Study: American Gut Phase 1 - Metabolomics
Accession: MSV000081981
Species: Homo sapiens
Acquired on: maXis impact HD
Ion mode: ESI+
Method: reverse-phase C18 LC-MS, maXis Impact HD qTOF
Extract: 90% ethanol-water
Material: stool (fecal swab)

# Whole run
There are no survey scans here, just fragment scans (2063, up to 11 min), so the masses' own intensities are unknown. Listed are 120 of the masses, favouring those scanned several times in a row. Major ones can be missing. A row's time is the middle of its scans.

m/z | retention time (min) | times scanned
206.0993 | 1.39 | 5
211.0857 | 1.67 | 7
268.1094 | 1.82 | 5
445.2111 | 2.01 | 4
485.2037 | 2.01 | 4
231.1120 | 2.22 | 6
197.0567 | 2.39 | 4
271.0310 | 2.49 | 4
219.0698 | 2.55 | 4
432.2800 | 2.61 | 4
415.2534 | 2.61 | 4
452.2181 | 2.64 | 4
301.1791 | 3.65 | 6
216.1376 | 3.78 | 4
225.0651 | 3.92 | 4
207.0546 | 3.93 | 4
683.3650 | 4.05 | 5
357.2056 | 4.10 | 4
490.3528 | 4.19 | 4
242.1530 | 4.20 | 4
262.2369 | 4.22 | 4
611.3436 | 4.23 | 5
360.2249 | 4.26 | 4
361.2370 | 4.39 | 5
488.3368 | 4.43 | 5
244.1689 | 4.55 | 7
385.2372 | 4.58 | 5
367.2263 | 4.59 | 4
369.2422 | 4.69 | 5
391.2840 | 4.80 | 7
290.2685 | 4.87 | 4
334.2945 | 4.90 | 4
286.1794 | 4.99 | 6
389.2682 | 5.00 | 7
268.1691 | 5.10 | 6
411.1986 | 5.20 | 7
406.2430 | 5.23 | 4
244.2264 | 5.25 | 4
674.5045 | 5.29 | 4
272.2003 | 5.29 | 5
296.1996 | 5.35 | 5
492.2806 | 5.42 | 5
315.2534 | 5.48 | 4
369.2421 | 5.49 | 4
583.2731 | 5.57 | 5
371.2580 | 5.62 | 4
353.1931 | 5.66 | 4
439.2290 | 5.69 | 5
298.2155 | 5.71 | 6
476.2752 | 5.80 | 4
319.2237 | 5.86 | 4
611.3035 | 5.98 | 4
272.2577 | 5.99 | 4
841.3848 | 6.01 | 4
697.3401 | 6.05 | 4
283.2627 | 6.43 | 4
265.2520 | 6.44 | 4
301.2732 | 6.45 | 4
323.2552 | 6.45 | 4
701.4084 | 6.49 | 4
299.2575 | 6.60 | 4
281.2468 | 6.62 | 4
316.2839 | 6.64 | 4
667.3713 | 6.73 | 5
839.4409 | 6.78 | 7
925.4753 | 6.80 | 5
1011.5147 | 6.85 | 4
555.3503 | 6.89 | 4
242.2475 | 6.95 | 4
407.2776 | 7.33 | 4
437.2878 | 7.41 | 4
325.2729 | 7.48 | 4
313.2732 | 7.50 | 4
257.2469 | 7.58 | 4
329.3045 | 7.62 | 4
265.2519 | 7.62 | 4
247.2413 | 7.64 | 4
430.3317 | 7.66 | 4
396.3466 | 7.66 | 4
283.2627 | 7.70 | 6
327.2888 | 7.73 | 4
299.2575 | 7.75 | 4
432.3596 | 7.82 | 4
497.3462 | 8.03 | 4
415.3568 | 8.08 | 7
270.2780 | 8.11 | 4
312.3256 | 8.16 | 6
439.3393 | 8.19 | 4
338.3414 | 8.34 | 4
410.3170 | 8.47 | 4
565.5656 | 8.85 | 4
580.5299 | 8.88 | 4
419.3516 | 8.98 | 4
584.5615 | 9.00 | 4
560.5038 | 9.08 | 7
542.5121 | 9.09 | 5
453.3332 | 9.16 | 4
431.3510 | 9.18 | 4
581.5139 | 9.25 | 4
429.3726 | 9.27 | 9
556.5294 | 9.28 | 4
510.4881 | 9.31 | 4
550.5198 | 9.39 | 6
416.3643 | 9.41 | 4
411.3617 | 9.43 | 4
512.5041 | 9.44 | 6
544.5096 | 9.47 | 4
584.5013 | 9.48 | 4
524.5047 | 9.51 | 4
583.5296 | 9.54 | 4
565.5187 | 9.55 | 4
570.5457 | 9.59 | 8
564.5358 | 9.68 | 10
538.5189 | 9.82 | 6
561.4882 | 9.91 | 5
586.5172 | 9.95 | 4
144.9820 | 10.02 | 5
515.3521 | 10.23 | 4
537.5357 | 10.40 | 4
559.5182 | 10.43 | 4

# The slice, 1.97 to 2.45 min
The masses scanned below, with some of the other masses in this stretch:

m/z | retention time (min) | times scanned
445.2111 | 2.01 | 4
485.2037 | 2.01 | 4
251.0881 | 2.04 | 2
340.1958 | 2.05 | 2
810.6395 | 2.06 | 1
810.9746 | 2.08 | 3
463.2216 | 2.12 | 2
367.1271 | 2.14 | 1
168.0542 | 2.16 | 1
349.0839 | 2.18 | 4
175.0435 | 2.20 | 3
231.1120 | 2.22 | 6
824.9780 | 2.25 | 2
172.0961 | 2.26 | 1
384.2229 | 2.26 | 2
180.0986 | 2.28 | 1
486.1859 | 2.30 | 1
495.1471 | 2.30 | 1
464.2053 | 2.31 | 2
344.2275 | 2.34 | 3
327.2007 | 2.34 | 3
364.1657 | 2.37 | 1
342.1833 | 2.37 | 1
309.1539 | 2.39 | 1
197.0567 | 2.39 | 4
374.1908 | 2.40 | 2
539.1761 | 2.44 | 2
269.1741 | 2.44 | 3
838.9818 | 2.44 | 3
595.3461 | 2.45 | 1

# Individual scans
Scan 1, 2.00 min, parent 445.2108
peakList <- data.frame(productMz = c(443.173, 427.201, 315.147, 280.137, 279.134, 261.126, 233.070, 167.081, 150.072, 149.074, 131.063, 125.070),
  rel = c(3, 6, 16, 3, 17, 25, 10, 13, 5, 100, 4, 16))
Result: Tentative formulas, best first: C19H33N4O6S+ 0.15. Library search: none.

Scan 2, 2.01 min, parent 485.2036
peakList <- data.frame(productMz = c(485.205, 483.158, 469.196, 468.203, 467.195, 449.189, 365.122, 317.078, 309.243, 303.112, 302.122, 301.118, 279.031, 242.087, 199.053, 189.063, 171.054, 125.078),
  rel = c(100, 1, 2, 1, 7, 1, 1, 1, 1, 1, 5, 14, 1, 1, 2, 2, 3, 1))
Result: Tentative formulas, best first: C22H34N2O8P+ 0.67. The first would be C22H33N2O8P as [M+H]+. Under C22H34N2O8P+: peaks explained: 467.195 C22H32N2O7P+, 317.078 C13H18O7P+, 309.243 C19H33O3+, 189.063 C3H14N2O5P+, 171.054 C10H7N2O+. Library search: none.

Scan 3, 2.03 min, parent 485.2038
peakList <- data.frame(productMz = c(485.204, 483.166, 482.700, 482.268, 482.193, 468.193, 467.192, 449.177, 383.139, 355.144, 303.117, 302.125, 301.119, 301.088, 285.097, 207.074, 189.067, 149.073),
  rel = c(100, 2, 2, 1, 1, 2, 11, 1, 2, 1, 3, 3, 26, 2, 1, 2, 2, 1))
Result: C22H26FN8O4+ fits the precursor's mass; [M+H]+ of C22H25FN8O4. Structure not assigned.
Annotated peaks: 189.067 = C7H10FN2O3+ | 467.192 = C22H24FN8O3+ | 485.204 = C22H26FN8O4+ (precursor)

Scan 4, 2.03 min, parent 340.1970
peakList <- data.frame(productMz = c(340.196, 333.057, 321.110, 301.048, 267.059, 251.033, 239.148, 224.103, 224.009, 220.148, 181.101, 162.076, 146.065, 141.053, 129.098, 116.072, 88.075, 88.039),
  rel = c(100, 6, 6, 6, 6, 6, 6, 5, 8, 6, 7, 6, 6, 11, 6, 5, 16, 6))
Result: Fragments with one fitting formula: 88.075 C4H10NO+, 88.039 C3H6NO2+. Formula: undetermined. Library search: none.

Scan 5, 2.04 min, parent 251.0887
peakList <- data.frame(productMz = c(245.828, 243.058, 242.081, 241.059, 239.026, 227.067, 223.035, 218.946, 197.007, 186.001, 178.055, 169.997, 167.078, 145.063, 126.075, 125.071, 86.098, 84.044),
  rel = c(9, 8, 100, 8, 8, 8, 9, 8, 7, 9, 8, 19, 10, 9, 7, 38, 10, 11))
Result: Fragments with one fitting formula: 125.071 C6H9N2O+, 84.044 C4H6NO+. Formula: undetermined. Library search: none.

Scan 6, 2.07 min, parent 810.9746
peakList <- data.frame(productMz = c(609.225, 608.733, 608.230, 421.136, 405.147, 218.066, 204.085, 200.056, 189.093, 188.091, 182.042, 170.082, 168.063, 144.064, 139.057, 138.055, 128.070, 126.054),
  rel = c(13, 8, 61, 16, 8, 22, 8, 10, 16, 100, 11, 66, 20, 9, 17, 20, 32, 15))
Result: Fragments with one fitting formula: 144.064 C6H10NO3+, 138.055 C7H8NO2+, 128.070 C6H10NO2+. Formula: undetermined. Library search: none.

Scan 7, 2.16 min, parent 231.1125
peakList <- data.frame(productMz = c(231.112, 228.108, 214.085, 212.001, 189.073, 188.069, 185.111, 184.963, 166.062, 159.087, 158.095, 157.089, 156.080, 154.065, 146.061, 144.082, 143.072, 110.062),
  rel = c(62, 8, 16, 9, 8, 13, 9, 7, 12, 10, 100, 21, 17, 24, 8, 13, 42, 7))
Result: Likely formula C13H14N2O2 ([M+H]+, ion C13H15N2O2+).

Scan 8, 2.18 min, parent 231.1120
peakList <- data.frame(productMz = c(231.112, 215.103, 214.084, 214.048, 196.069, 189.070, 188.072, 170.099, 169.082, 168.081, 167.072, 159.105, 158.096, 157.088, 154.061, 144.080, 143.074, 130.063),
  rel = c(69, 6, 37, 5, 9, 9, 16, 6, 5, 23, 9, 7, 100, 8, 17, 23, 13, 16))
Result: [M+H]+ of C13H14N2O2, probably Tetrahydroharman-3-carboxylic acid, CC1NC(C(=O)O)Cc2c1[nH]c1ccccc21. Estimated probability 0.77. Likely class: Harmala alkaloids. This scan alone may not settle the call.
Annotated peaks: 144.080 = C10H10N+ | 158.096 = C11H12N+ | 168.081 = C12H10N+ | 231.112 = C13H15N2O2+ (precursor)
Candidates for C13H14N2O2 [M+H]+, with the chance of each: Tetrahydroharman-3-carboxylic acid, CC1NC(C(=O)O)Cc2c1[nH]c1ccccc21 0.77 | something else 0.23

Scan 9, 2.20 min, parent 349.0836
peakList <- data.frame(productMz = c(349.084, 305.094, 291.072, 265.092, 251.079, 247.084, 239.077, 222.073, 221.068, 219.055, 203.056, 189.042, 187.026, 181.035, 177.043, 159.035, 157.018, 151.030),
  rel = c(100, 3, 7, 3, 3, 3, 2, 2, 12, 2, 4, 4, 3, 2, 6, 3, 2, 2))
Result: Losses from the precursor: CO2 to 305.094. Formula: undetermined. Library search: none.

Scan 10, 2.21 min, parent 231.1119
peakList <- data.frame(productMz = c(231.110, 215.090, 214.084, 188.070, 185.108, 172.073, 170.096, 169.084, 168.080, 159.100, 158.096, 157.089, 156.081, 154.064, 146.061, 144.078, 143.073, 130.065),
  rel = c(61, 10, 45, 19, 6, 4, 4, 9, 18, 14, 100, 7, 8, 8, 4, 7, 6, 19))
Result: [M+H]+, C13H14N2O2, CC1NC(C(=O)O)Cc2c1[nH]c1ccccc21, Tetrahydroharman-3-carboxylic acid [level 2].
Annotated peaks: 130.065 = C9H8N+ indolylmethyl (quinolinium) | 154.064 = C11H8N+ | 156.081 = C11H10N+ | 158.096 = C11H12N+ | 168.080 = C12H10N+ | 170.096 = C12H12N+ | 188.070 = C11H10NO2+ | 231.110 = C13H15N2O2+ (precursor)

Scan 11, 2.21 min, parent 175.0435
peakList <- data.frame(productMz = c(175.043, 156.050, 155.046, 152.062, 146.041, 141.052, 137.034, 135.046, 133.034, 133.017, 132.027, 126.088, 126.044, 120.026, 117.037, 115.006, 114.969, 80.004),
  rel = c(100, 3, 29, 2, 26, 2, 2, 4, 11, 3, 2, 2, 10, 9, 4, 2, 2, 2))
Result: Losses from the precursor: C2H2O to 133.034. Formula: undetermined. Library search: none.

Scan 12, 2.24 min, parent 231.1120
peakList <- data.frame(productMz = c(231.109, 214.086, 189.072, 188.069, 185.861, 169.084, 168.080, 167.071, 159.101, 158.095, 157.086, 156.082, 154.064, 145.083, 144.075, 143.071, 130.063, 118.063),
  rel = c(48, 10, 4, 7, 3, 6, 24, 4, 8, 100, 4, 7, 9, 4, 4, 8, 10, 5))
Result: [M+H]+ of C13H14N2O2, probably Tetrahydroharman-3-carboxylic acid, CC1NC(C(=O)O)Cc2c1[nH]c1ccccc21. Estimated probability 0.79. Likely class: Harmala alkaloids. This scan alone may not settle the call.
Annotated peaks: 154.064 = C11H8N+ | 158.095 = C11H12N+ | 168.080 = C12H10N+ | 214.086 = C13H12NO2+ | 231.109 = C13H15N2O2+ (precursor)
Candidates for C13H14N2O2 [M+H]+, with the chance of each: Tetrahydroharman-3-carboxylic acid, CC1NC(C(=O)O)Cc2c1[nH]c1ccccc21 0.79 | something else 0.21

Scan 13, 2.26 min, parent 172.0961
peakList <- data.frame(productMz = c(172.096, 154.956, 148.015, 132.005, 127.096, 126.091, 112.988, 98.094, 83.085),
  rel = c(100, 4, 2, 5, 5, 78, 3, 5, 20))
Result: Likely formula C8H13NO3 ([M+H]+, ion C8H14NO3+). Estimated probability 0.98. Likely class: Carboxylic acids and derivatives.
Annotated peaks: 83.085 = C6H11+ | 126.091 = C7H12NO+ | 172.096 = C8H14NO3+ (precursor)

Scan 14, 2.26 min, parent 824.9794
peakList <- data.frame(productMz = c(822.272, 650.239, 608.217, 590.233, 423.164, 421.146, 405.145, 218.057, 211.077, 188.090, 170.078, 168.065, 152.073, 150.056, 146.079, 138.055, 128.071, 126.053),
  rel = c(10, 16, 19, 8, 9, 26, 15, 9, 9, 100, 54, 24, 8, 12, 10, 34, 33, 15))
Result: Fragments with one fitting formula: 138.055 C7H8NO2+, 128.071 C6H10NO2+. Formula: undetermined. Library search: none.

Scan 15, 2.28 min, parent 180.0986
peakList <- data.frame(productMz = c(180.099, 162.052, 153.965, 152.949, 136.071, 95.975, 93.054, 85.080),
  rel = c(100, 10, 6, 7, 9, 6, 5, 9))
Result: Tentative composition C8H15NNaO2+. This scan alone may not settle the call.

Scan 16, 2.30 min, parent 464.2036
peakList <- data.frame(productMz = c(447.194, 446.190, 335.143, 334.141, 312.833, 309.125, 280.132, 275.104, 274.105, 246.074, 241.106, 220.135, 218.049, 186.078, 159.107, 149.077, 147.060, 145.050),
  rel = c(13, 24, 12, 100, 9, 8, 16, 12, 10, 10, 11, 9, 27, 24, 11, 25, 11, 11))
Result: Tentative composition C25H31NNaO6+. Estimated probability 0.59.
Annotated peaks: 145.050 = C7H8NNaO+• | 241.106 = C12H17O5+ | 275.104 = C17H16NaO2+ | 280.132 = C18H18NO2+ | 334.141 = C19H21NNaO3+

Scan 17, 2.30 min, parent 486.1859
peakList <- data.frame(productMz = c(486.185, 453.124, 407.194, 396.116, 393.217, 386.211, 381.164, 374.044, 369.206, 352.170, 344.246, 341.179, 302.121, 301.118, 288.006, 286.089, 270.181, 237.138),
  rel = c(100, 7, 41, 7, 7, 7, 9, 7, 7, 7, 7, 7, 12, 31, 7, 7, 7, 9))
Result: Tentative formulas, best first: C25H29FN3O4S+ 0.22. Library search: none.

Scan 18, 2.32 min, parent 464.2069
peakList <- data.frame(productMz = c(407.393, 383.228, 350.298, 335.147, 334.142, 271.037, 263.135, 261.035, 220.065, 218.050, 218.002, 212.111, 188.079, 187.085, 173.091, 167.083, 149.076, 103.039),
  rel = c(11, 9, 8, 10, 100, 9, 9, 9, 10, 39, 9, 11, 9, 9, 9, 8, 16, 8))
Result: Fragments with one fitting formula: 173.091 C7H13N2O3+, 103.039 C4H7O3+. Formula: undetermined. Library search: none.

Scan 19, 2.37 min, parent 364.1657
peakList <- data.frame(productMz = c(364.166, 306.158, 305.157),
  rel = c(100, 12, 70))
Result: Tentative composition C21H22N3O3+. This scan alone may not settle the call.

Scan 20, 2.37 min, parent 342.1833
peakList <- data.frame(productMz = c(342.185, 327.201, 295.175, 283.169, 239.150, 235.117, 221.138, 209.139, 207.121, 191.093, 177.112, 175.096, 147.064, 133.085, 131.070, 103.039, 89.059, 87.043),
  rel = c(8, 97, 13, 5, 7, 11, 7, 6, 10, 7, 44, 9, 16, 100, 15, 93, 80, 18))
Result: Reads as magnesium adduct ion (MgC18H28N3S+). Estimated probability 0.64.

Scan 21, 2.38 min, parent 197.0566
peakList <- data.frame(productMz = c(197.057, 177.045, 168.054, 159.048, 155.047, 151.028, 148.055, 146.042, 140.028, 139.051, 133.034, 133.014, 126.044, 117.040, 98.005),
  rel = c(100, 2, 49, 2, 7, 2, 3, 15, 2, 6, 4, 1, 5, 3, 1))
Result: Tentative composition C11H10NaO2+. This ion alone may not settle the call. Estimated probability 0.83.
Annotated peaks: 168.054 = C10H9NaO+• | 197.057 = C11H10NaO2+ (precursor)

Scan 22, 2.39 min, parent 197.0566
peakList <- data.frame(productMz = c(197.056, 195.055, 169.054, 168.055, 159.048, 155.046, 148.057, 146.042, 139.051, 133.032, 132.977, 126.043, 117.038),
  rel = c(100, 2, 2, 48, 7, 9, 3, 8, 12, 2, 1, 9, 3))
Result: Tentative composition C11H10NaO2+. This ion alone may not settle the call. Estimated probability 0.77.
Annotated peaks: 155.046 = C9H8NaO+ | 168.055 = C10H9NaO+•

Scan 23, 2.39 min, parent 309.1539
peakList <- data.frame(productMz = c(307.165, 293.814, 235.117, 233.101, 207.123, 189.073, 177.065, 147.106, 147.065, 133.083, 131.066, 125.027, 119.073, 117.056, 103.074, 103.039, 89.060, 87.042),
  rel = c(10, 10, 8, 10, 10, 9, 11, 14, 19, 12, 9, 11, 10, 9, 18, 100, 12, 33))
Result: Tentative composition C13H25O8+. Estimated probability 0.64.
Annotated peaks: 89.060 = C4H9O2+ | 103.039 = C4H7O3+ | 147.065 = C6H11O4+ | 207.123 = C9H19O5+ | 233.101 = C10H17O6+ | 235.117 = C10H19O6+
Candidates for C13H24O8 [M+H]+, with the chance of each: COC(=O)CCOCCOCCOCCOCCC(=O)O 0.07 | O=CCOCCOCCOCCOCCOCCC(=O)O 0.06 | O=C(O)COCCOCCOCCOCCC1OCCO1 0.04 | something else 0.83

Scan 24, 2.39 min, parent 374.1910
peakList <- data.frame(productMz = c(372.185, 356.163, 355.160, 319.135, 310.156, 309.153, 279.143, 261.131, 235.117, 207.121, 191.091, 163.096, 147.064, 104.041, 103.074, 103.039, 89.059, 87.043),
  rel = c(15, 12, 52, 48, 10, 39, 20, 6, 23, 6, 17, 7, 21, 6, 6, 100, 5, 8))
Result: Fragments with one fitting formula: 103.039 C4H7O3+, 89.059 C4H9O2+, 87.043 C4H7O2+. Formula: undetermined. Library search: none.

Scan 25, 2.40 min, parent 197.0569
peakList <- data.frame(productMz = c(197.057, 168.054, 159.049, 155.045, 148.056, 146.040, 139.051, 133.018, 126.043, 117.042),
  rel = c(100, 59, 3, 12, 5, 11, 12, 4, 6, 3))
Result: Tentative composition C11H10NaO2+. This ion alone may not settle the call. Estimated probability 0.85.
Annotated peaks: 155.045 = C9H8NaO+ | 168.054 = C10H9NaO+• | 197.057 = C11H10NaO2+ (precursor)

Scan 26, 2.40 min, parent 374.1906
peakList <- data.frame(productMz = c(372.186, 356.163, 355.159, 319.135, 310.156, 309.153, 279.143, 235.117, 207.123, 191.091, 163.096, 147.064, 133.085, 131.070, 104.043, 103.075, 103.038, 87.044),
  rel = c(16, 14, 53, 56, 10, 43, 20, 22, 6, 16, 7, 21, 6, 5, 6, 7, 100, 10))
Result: Fragments with one fitting formula: 131.070 C6H11O3+, 103.075 C5H11O2+, 103.038 C4H7O3+, 87.044 C4H7O2+. Formula: undetermined. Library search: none.

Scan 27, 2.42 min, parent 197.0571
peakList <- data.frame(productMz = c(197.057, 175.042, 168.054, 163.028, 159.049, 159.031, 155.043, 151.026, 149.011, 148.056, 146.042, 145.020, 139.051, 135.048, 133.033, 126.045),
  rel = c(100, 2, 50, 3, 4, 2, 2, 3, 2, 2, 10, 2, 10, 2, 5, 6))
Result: Tentative composition C11H10NaO2+. This ion alone may not settle the call. Estimated probability 0.77.
Annotated peaks: 168.054 = C10H9NaO+•

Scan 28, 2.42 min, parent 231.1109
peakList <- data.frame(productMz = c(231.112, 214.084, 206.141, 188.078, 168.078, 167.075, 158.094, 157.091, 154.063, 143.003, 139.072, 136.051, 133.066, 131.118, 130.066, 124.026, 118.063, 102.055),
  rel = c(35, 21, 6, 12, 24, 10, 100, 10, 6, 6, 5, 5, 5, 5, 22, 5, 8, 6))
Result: Tentative composition C11H16N2NaO2+. This scan alone may not settle the call. Estimated probability 0.69.
Annotated peaks: 102.055 = C4H8NO2+ | 118.063 = C6H9NNa+ | 139.072 = C6H12NaO2+ | 158.094 = C9H13NNa+ | 168.078 = C10H11NNa+ | 214.084 = C11H13NNaO2+ | 231.112 = C11H16N2NaO2+ (precursor)

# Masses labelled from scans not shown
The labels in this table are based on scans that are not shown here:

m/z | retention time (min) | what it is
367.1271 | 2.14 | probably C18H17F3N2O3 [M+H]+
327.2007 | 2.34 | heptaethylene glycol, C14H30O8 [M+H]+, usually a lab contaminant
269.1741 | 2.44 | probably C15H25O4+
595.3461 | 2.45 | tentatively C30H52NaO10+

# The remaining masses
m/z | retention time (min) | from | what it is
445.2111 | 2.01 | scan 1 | unknown
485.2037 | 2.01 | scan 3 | probably C22H25FN8O4 [M+H]+
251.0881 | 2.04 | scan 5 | unknown
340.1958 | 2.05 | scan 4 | unknown
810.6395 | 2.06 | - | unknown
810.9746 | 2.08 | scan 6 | unknown
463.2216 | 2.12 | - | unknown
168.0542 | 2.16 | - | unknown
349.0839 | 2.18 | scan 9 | unknown
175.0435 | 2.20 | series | probably an ethoxylated polymer, one of a series 44.026 Da apart in neutral mass
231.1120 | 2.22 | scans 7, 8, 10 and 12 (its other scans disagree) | likely Tetrahydroharman-3-carboxylic acid, C13H14N2O2 [M+H]+
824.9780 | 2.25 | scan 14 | unknown
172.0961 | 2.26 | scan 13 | probably C8H13NO3 [M+H]+
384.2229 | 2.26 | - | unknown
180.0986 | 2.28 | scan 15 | tentatively C8H15NNaO2+
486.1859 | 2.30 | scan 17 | unknown
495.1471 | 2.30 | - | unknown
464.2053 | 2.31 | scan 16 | tentatively C25H31NNaO6+
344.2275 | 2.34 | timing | probably [M+NH4]+ of the molecule that gives 327.2007 (heptaethylene glycol), usually a lab contaminant
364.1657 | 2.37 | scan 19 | tentatively C21H22N3O3+
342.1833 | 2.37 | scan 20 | probably a magnesium adduct ion, in a PEG-type series, so probably a contaminant
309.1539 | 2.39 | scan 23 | tentatively C13H25O8+
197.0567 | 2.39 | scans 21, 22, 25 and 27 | tentatively C11H10NaO2+, in a PEG-type series, so probably a contaminant
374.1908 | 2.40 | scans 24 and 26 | unknown
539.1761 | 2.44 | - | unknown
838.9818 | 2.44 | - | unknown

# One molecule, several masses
- At 2.34 min, 2 masses probably come from one molecule, heptaethylene glycol (C14H30O8), usually a lab contaminant: 327.2007 [M+H]+ and 344.2275 [M+NH4]+.